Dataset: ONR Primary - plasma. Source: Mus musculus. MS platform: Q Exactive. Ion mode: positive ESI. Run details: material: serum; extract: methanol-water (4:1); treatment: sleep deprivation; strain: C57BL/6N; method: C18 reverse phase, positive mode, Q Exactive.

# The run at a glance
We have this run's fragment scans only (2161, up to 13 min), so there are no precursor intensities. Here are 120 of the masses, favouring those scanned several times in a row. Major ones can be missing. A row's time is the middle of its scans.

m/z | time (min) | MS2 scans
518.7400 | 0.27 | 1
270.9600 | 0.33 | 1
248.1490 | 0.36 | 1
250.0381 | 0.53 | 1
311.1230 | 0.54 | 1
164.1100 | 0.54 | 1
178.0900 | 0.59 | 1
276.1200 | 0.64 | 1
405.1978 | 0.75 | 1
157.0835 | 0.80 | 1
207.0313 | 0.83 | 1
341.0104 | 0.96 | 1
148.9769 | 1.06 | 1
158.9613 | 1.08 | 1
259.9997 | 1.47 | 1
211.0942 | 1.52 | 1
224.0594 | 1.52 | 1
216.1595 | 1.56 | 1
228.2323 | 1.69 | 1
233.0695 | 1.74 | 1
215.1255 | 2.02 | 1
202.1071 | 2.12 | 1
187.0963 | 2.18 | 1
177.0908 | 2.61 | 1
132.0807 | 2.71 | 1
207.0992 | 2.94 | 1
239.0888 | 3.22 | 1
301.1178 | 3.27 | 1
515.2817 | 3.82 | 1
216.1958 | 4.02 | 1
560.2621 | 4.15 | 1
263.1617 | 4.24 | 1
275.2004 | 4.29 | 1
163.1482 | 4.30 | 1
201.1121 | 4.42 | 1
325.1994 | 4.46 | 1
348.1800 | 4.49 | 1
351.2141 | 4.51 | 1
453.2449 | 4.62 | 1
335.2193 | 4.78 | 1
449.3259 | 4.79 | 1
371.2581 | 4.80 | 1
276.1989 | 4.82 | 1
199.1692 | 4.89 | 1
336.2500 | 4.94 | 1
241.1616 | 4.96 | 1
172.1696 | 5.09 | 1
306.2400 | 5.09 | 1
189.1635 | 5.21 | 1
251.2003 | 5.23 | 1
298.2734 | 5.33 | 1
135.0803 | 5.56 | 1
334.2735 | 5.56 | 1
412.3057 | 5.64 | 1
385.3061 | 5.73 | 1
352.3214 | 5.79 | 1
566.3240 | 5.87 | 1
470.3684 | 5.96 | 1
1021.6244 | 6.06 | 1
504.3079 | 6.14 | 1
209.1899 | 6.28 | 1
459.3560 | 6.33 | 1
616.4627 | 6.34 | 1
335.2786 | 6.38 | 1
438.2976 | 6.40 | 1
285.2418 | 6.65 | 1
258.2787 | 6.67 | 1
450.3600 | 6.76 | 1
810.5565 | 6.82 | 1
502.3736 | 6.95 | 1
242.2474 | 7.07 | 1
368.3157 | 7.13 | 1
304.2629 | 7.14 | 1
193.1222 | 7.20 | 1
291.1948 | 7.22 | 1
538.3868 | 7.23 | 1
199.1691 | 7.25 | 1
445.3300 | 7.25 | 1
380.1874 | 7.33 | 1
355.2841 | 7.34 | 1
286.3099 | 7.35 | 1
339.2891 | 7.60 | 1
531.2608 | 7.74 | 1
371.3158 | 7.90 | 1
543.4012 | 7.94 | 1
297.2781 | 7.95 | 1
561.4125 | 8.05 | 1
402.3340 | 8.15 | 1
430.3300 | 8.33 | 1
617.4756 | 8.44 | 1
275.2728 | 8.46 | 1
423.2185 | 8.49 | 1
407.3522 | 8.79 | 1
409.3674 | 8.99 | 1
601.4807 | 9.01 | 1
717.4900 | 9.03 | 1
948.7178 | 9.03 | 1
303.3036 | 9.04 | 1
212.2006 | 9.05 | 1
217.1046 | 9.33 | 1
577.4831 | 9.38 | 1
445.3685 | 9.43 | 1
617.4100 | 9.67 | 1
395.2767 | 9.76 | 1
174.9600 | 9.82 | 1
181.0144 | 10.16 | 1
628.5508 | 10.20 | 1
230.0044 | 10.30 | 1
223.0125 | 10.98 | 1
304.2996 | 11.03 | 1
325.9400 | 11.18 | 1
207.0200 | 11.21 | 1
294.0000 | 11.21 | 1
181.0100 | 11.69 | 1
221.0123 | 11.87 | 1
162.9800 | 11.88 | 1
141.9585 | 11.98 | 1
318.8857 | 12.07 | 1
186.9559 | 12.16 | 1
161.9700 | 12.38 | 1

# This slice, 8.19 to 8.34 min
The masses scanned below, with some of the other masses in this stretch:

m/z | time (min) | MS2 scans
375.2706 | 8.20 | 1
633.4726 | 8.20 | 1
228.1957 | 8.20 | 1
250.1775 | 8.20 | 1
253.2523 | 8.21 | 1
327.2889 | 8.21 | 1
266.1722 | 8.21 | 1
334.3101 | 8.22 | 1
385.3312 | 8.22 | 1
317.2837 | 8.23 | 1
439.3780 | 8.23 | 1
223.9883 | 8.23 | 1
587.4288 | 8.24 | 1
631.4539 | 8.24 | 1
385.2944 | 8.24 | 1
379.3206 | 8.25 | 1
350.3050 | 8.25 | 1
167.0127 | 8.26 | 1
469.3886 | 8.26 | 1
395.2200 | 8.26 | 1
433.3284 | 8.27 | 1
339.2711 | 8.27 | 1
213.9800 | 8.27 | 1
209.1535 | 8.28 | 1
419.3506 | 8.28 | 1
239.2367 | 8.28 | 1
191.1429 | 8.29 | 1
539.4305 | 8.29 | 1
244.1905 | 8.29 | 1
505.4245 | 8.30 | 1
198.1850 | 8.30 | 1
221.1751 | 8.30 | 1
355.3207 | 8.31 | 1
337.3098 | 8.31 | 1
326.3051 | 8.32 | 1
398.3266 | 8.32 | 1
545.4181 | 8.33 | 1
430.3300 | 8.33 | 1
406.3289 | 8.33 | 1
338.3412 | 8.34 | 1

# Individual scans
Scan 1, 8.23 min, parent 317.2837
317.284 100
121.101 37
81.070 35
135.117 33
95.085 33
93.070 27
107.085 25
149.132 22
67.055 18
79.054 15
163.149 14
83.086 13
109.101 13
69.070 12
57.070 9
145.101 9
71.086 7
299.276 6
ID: The ion is C22H37O+. Estimated probability 1.00.
Fragment ions:
- 317.284 = C22H37O+ precursor
- 163.149 = C12H19+
- 149.132 = C11H17+
- 145.101 = C11H13+
- 135.117 = C10H15+
- 121.101 = C9H13+
- 109.101 = C8H13+
- 107.085 = C8H11+
- 95.085 = C7H11+
- 93.070 = C7H9+
- 83.086 = C6H11+
- 81.070 = C6H9+
- 79.054 = C6H7+
- 71.086 = C5H11+
- 69.070 = C5H9+
- 67.055 = C5H7+
- 57.070 = C4H9+

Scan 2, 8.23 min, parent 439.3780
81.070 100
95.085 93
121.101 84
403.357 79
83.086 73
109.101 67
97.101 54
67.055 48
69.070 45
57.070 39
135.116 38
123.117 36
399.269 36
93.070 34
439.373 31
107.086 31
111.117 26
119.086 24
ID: Ion C27H51O4+, likely [M+H]+ of C27H50O4; structure open. Estimated probability 0.86.
Fragment ions:
- 439.373 = C27H51O4+ precursor
- 403.357 = C27H47O2+
- 135.116 = C10H15+
- 123.117 = C9H15+
- 121.101 = C9H13+
- 119.086 = C9H11+
- 111.117 = C8H15+
- 109.101 = C8H13+
- 107.086 = C8H11+
- 97.101 = C7H13+
- 95.085 = C7H11+
- 93.070 = C7H9+
- 83.086 = C6H11+
- 81.070 = C6H9+
- 69.070 = C5H9+
- 67.055 = C5H7+
- 57.070 = C4H9+

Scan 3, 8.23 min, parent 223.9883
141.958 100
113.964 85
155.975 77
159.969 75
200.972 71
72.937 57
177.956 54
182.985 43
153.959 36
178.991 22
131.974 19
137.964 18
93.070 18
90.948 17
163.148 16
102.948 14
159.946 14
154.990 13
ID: Reads as inorganic or metal-containing ion. Estimated probability 0.80.

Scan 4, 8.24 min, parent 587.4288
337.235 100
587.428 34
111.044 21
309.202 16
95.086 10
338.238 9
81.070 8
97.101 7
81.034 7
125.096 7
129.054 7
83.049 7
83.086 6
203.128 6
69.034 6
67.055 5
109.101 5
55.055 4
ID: Small ions: 129.054 C6H9O3+, 125.096 C8H13O+, 111.044 C6H7O2+, 97.101 C7H13+, 95.086 C7H11+, 83.086 C6H11+, 83.049 C5H7O+, 81.070 C6H9+, 81.034 C5H5O+, 69.034 C4H5O+. Candidate ion formulas, none certain: C34H60NaO6+ 0.09.

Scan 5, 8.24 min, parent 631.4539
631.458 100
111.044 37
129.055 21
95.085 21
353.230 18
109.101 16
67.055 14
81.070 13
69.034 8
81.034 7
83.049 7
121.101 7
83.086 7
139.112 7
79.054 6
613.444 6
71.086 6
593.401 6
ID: Best ion formula, uncertain: C36H64NaO7+. A better scan would help confirm this. Estimated probability 0.72.
Fragment ions:
- 631.458 = C36H64NaO7+ precursor
- 613.444 = C36H62NaO6+
- 353.230 = C18H34NaO5+
- 139.112 = C9H15O+
- 129.055 = C6H9O3+
- 121.101 = C9H13+
- 111.044 = C6H7O2+
- 109.101 = C8H13+
- 95.085 = C7H11+
- 83.086 = C6H11+
- 83.049 = C5H7O+
- 81.070 = C6H9+
- 81.034 = C5H5O+
- 79.054 = C6H7+
- 71.086 = C5H11+
- 69.034 = C4H5O+
- 67.055 = C5H7+

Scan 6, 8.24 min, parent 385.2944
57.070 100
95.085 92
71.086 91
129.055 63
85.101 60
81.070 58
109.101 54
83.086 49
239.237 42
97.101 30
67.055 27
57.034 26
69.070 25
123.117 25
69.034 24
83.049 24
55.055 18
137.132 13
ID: The ion is C22H41O5+. Estimated probability 1.00.
Fragment ions:
- 239.237 = C16H31O+
- 137.132 = C10H17+
- 129.055 = C6H9O3+
- 123.117 = C9H15+
- 109.101 = C8H13+
- 97.101 = C7H13+
- 95.085 = C7H11+
- 85.101 = C6H13+
- 83.086 = C6H11+
- 83.049 = C5H7O+
- 81.070 = C6H9+
- 71.086 = C5H11+
- 69.070 = C5H9+
- 69.034 = C4H5O+
- 67.055 = C5H7+
- 57.070 = C4H9+
- 57.034 = C3H5O+
- 55.055 = C4H7+

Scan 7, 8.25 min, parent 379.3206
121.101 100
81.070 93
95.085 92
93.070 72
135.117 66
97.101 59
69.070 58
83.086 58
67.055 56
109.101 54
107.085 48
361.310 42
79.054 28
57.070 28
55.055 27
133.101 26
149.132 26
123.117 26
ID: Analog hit: FA 20:2 | [M+H]+ | delta +70.0419 | +C4H6O. Ion C24H43O3+, neutral C24H42O3. The scaffold is a hypothesis.
Fragment ions:
- 361.310 = C24H41O2+
- 149.132 = C11H17+
- 135.117 = C10H15+
- 133.101 = C10H13+
- 123.117 = C9H15+
- 121.101 = C9H13+
- 109.101 = C8H13+
- 107.085 = C8H11+
- 97.101 = C7H13+
- 95.085 = C7H11+
- 93.070 = C7H9+
- 83.086 = C6H11+
- 81.070 = C6H9+
- 79.054 = C6H7+
- 67.055 = C5H7+

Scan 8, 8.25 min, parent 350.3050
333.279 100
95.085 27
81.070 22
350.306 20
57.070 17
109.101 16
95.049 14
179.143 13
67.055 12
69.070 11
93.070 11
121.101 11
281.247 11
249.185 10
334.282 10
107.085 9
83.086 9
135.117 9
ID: The ion is C22H40NO2+. Estimated probability 1.00.
Fragment ions:
- 350.306 = C22H40NO2+ precursor
- 333.279 = C22H37O2+
- 281.247 = C18H33O2+
- 249.185 = C16H25O2+
- 179.143 = C12H19O+
- 135.117 = C10H15+
- 121.101 = C9H13+
- 109.101 = C8H13+
- 107.085 = C8H11+
- 95.085 = C7H11+
- 95.049 = C6H7O+
- 93.070 = C7H9+
- 83.086 = C6H11+
- 81.070 = C6H9+
- 69.070 = C5H9+
- 67.055 = C5H7+
- 57.070 = C4H9+

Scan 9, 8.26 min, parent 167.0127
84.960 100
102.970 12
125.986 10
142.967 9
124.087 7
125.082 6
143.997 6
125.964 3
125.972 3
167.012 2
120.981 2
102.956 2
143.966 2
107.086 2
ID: Reads as inorganic or metal-containing ion. Estimated probability 0.80.

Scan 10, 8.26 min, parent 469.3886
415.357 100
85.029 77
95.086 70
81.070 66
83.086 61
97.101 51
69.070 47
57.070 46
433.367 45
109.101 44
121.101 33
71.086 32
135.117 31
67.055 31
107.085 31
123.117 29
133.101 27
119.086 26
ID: Level 4: C28H52O5 | [M+H]+.
Fragment ions:
- 433.367 = C28H49O3+
- 415.357 = C28H47O2+
- 135.117 = C10H15+
- 133.101 = C10H13+
- 123.117 = C9H15+
- 121.101 = C9H13+
- 119.086 = C9H11+
- 109.101 = C8H13+
- 107.085 = C8H11+
- 97.101 = C7H13+
- 95.086 = C7H11+
- 85.029 = C4H5O2+
- 83.086 = C6H11+
- 81.070 = C6H9+
- 71.086 = C5H11+
- 69.070 = C5H9+
- 67.055 = C5H7+
- 57.070 = C4H9+

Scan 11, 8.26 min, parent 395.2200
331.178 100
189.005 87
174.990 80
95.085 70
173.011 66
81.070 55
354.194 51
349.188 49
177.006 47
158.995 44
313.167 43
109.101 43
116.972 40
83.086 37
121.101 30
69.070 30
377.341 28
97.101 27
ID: Small ions: 121.101 C9H13+, 109.101 C8H13+, 97.101 C7H13+, 95.085 C7H11+, 83.086 C6H11+, 81.070 C6H9+, 69.070 C5H9+.

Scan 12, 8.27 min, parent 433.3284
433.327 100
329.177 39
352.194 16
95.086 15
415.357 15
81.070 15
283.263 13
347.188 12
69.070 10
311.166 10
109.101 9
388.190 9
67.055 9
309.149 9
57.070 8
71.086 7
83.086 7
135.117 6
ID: Small ions: 135.117 C10H15+, 109.101 C8H13+, 95.086 C7H11+, 83.086 C6H11+, 81.070 C6H9+, 71.086 C5H11+, 69.070 C5H9+, 67.055 C5H7+, 57.070 C4H9+.

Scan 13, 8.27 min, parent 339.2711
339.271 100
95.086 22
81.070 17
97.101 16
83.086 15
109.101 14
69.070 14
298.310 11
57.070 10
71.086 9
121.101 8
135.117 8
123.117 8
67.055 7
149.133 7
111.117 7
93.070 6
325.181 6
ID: Formula only (level 4): ion C21H39OS+; adduct uncertain.
Fragment ions:
- 339.271 = C21H39OS+ precursor
- 149.133 = C11H17+
- 135.117 = C10H15+
- 123.117 = C9H15+
- 121.101 = C9H13+
- 111.117 = C8H15+
- 109.101 = C8H13+
- 97.101 = C7H13+
- 95.086 = C7H11+
- 93.070 = C7H9+
- 83.086 = C6H11+
- 81.070 = C6H9+
- 71.086 = C5H11+
- 69.070 = C5H9+
- 67.055 = C5H7+
- 57.070 = C4H9+

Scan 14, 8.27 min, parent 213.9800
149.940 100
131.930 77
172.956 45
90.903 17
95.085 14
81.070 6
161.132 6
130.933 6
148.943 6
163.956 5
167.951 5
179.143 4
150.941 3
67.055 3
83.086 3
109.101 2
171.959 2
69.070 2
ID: Reads as inorganic or metal-containing ion. Estimated probability 0.80.

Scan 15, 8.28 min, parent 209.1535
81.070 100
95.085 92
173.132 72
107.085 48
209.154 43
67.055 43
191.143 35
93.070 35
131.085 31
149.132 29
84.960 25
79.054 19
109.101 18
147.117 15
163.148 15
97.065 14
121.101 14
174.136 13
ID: The ion is C13H21O2+. Estimated probability 1.00.
Fragment ions:
- 209.154 = C13H21O2+ precursor
- 191.143 = C13H19O+
- 173.132 = C13H17+
- 163.148 = C12H19+
- 149.132 = C11H17+
- 147.117 = C11H15+
- 131.085 = C10H11+
- 121.101 = C9H13+
- 109.101 = C8H13+
- 107.085 = C8H11+
- 97.065 = C6H9O+
- 95.085 = C7H11+
- 93.070 = C7H9+
- 81.070 = C6H9+
- 79.054 = C6H7+
- 67.055 = C5H7+

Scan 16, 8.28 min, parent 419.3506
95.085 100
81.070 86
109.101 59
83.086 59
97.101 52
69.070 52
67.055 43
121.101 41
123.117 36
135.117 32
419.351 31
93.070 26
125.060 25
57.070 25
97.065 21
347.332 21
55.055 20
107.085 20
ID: Ion C27H47O3+, likely [M+H]+ of C27H46O3; structure open. Estimated probability 0.92. Likely class: Steroids and steroid derivatives.
Possible structures for C27H46O3 [M+H]+ (probability):
- 12% 7alpha,25-dihydroxycholesterol, CC(CCCC(C)(C)O)C1CCC2C3C(O)C=C4CC(O)CCC4(C)C3CCC12C
- 11% cholestan-6-oxo-3,5-diol (LMST01010126), CC(C)CCCC(C)C1CCC2C3CC(=O)C4(O)CC(O)CCC4(C)C3CCC12C
- 5% CC(C)CCCC(C)C1CCC2C3C=CC4(OO)CC(O)CCC4(C)C3CCC12C
- 5% cholest-5-ene-3beta,7alpha,26-triol, CC(CO)CCCC(C)C1CCC2C3C(O)C=C4CC(O)CCC4(C)C3CCC12C
- 5% CC(C)CCCC(C)C1CCC2C3C(O)C=C4CC(O)C(O)CC4(C)C3CCC12C
- 62% something else
Fragment ions:
- 419.351 = C27H47O3+ precursor
- 347.332 = C24H43O+
- 135.117 = C10H15+
- 125.060 = C7H9O2+
- 123.117 = C9H15+
- 121.101 = C9H13+
- 109.101 = C8H13+
- 107.085 = C8H11+
- 97.101 = C7H13+
- 97.065 = C6H9O+
- 95.085 = C7H11+
- 93.070 = C7H9+
- 83.086 = C6H11+
- 81.070 = C6H9+
- 69.070 = C5H9+
- 67.055 = C5H7+
- 57.070 = C4H9+
- 55.055 = C4H7+

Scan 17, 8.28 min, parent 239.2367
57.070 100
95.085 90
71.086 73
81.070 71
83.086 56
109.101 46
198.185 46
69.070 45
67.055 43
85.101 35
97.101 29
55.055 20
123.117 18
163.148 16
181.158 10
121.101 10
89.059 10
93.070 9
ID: The ion is C16H31O+. Estimated probability 1.00. Likely class: Fatty Acyls.
Fragment ions:
- 181.158 = C12H21O+
- 123.117 = C9H15+
- 121.101 = C9H13+
- 109.101 = C8H13+
- 97.101 = C7H13+
- 95.085 = C7H11+
- 93.070 = C7H9+
- 85.101 = C6H13+
- 83.086 = C6H11+
- 81.070 = C6H9+
- 71.086 = C5H11+
- 69.070 = C5H9+
- 67.055 = C5H7+
- 57.070 = C4H9+
- 55.055 = C4H7+

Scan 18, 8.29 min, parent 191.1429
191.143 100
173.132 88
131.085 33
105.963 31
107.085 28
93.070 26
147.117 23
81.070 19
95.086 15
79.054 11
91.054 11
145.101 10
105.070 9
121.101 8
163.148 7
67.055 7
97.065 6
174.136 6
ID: The ion is C13H19O+. Estimated probability 1.00.
Fragment ions:
- 191.143 = C13H19O+ precursor
- 173.132 = C13H17+
- 163.148 = C12H19+
- 147.117 = C11H15+
- 145.101 = C11H13+
- 131.085 = C10H11+
- 121.101 = C9H13+
- 107.085 = C8H11+
- 105.070 = C8H9+
- 97.065 = C6H9O+
- 95.086 = C7H11+
- 93.070 = C7H9+
- 91.054 = C7H7+
- 81.070 = C6H9+
- 79.054 = C6H7+
- 67.055 = C5H7+

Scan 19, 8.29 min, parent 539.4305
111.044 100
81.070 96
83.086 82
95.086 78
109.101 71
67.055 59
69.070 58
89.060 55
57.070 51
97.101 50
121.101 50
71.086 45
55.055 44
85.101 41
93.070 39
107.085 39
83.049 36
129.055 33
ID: Ion C32H59O6+, likely [M+H]+ of C32H58O6; structure open. Another ion of the same compound would help confirm this. Estimated probability 0.82.
Fragment ions:
- 129.055 = C6H9O3+
- 121.101 = C9H13+
- 111.044 = C6H7O2+
- 109.101 = C8H13+
- 107.085 = C8H11+
- 97.101 = C7H13+
- 95.086 = C7H11+
- 93.070 = C7H9+
- 85.101 = C6H13+
- 83.086 = C6H11+
- 83.049 = C5H7O+
- 81.070 = C6H9+
- 71.086 = C5H11+
- 69.070 = C5H9+
- 67.055 = C5H7+
- 57.070 = C4H9+
- 55.055 = C4H7+

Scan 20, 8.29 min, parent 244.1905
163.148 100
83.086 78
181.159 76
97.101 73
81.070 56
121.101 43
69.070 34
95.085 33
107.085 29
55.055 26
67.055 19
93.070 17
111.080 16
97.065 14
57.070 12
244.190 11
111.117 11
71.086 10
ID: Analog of Brassylic acid (O=C(O)CCCCCCCCCCCC(=O)O); mass difference -0.9840, +HN -O. So [M+H]+ of C13H25NO3. Most simply O replaced by NH (such as acid to amide), position undetermined.
Fragment ions:
- 244.190 = C13H26NO3+ precursor
- 181.159 = C12H21O+
- 163.148 = C12H19+
- 121.101 = C9H13+
- 111.080 = C7H11O+
- 107.085 = C8H11+
- 97.101 = C7H13+
- 97.065 = C6H9O+
- 95.085 = C7H11+
- 93.070 = C7H9+
- 83.086 = C6H11+
- 81.070 = C6H9+
- 71.086 = C5H11+
- 69.070 = C5H9+
- 67.055 = C5H7+
- 57.070 = C4H9+
- 55.055 = C4H7+

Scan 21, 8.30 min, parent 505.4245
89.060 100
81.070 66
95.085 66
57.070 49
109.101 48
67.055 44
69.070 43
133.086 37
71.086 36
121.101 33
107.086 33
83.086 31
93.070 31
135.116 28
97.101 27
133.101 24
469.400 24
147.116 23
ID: Best ion formula, uncertain: C32H57O4+. Estimated probability 0.83.
Fragment ions:
- 147.116 = C11H15+
- 135.116 = C10H15+
- 133.101 = C10H13+
- 121.101 = C9H13+
- 109.101 = C8H13+
- 107.086 = C8H11+
- 97.101 = C7H13+
- 95.085 = C7H11+
- 93.070 = C7H9+
- 83.086 = C6H11+
- 81.070 = C6H9+
- 71.086 = C5H11+
- 69.070 = C5H9+
- 67.055 = C5H7+
- 57.070 = C4H9+

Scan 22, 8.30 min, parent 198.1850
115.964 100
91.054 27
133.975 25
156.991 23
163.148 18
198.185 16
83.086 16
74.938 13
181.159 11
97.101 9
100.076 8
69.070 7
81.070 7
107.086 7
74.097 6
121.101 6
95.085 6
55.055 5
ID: The ion is C12H24NO+. Much of the strong signal is not assigned to this ion.

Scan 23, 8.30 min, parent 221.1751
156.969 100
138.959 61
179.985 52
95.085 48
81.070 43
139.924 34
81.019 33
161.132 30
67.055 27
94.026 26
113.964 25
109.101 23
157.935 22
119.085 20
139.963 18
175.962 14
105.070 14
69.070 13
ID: Unknown.

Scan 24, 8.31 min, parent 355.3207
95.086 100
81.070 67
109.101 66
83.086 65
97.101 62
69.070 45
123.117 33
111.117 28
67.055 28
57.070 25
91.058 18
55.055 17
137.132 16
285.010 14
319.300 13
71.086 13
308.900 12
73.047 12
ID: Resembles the [M+H]+ spectrum of FA 22:1 (m/z 339.3258); the precursor differs by +O. Formula C22H42O3, [M+H]+. Likely change: an extra oxygen (hydroxylated or oxidized form). The scaffold is a hypothesis.
Fragment ions:
- 319.300 = C22H39O+
- 137.132 = C10H17+
- 123.117 = C9H15+
- 111.117 = C8H15+
- 109.101 = C8H13+
- 97.101 = C7H13+
- 95.086 = C7H11+
- 83.086 = C6H11+
- 81.070 = C6H9+
- 71.086 = C5H11+
- 69.070 = C5H9+
- 67.055 = C5H7+
- 57.070 = C4H9+
- 55.055 = C4H7+

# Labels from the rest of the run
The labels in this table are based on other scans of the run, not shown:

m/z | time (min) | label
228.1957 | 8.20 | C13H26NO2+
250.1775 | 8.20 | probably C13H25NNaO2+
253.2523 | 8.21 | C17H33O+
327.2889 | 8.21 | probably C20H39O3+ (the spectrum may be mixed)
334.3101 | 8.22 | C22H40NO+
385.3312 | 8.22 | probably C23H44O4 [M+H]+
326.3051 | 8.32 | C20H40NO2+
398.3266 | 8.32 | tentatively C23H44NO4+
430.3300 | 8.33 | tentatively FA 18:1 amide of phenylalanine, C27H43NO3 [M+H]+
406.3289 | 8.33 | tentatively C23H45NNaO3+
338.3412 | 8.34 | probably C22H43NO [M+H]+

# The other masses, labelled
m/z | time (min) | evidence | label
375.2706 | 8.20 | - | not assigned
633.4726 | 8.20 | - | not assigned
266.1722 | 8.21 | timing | probably [M+Na]+ of the molecule that gives 244.1905 (C13H25NO3)
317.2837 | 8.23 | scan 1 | C22H37O+
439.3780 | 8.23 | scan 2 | probably C27H50O4 [M+H]+
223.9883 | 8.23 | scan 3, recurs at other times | probably an inorganic or metal-containing ion (perhaps background, or a peak's tail)
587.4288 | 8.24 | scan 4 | not assigned
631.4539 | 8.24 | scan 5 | tentatively C36H64NaO7+
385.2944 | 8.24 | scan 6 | C22H41O5+
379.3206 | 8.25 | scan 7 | probably C24H42O3 [M+H]+
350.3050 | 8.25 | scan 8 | C22H40NO2+
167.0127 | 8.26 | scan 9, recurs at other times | probably an inorganic or metal-containing ion (perhaps background, or a peak's tail)
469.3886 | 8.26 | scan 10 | probably C28H52O5 [M+H]+
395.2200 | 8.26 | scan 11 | not assigned
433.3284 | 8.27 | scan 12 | not assigned
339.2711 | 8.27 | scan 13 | C21H39OS+
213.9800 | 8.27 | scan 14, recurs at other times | probably an inorganic or metal-containing ion (perhaps background, or a peak's tail)
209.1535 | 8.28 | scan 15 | C13H21O2+
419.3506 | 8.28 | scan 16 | probably C27H46O3 [M+H]+
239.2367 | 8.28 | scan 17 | C16H31O+
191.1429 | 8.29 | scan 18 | C13H19O+
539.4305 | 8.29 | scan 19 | probably C32H58O6 [M+H]+
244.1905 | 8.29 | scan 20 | probably C13H25NO3 [M+H]+
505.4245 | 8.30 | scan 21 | tentatively C32H57O4+
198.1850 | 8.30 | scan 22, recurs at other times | probably C12H24NO+ (the spectrum may be mixed) (perhaps background, or a peak's tail)
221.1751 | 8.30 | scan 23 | not assigned
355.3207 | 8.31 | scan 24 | probably C22H42O3 [M+H]+
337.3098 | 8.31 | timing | probably [M+H-H2O]+ of the molecule that gives 355.3207 (C22H42O3)
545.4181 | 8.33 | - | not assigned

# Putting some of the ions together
- At 8.29 min, 2 masses probably come from one molecule, C13H25NO3: 244.1905 [M+H]+ and 266.1722 [M+Na]+.
- At 8.31 min, 2 masses probably come from one molecule, C22H42O3: 355.3207 [M+H]+ and 337.3098 [M+H-H2O]+.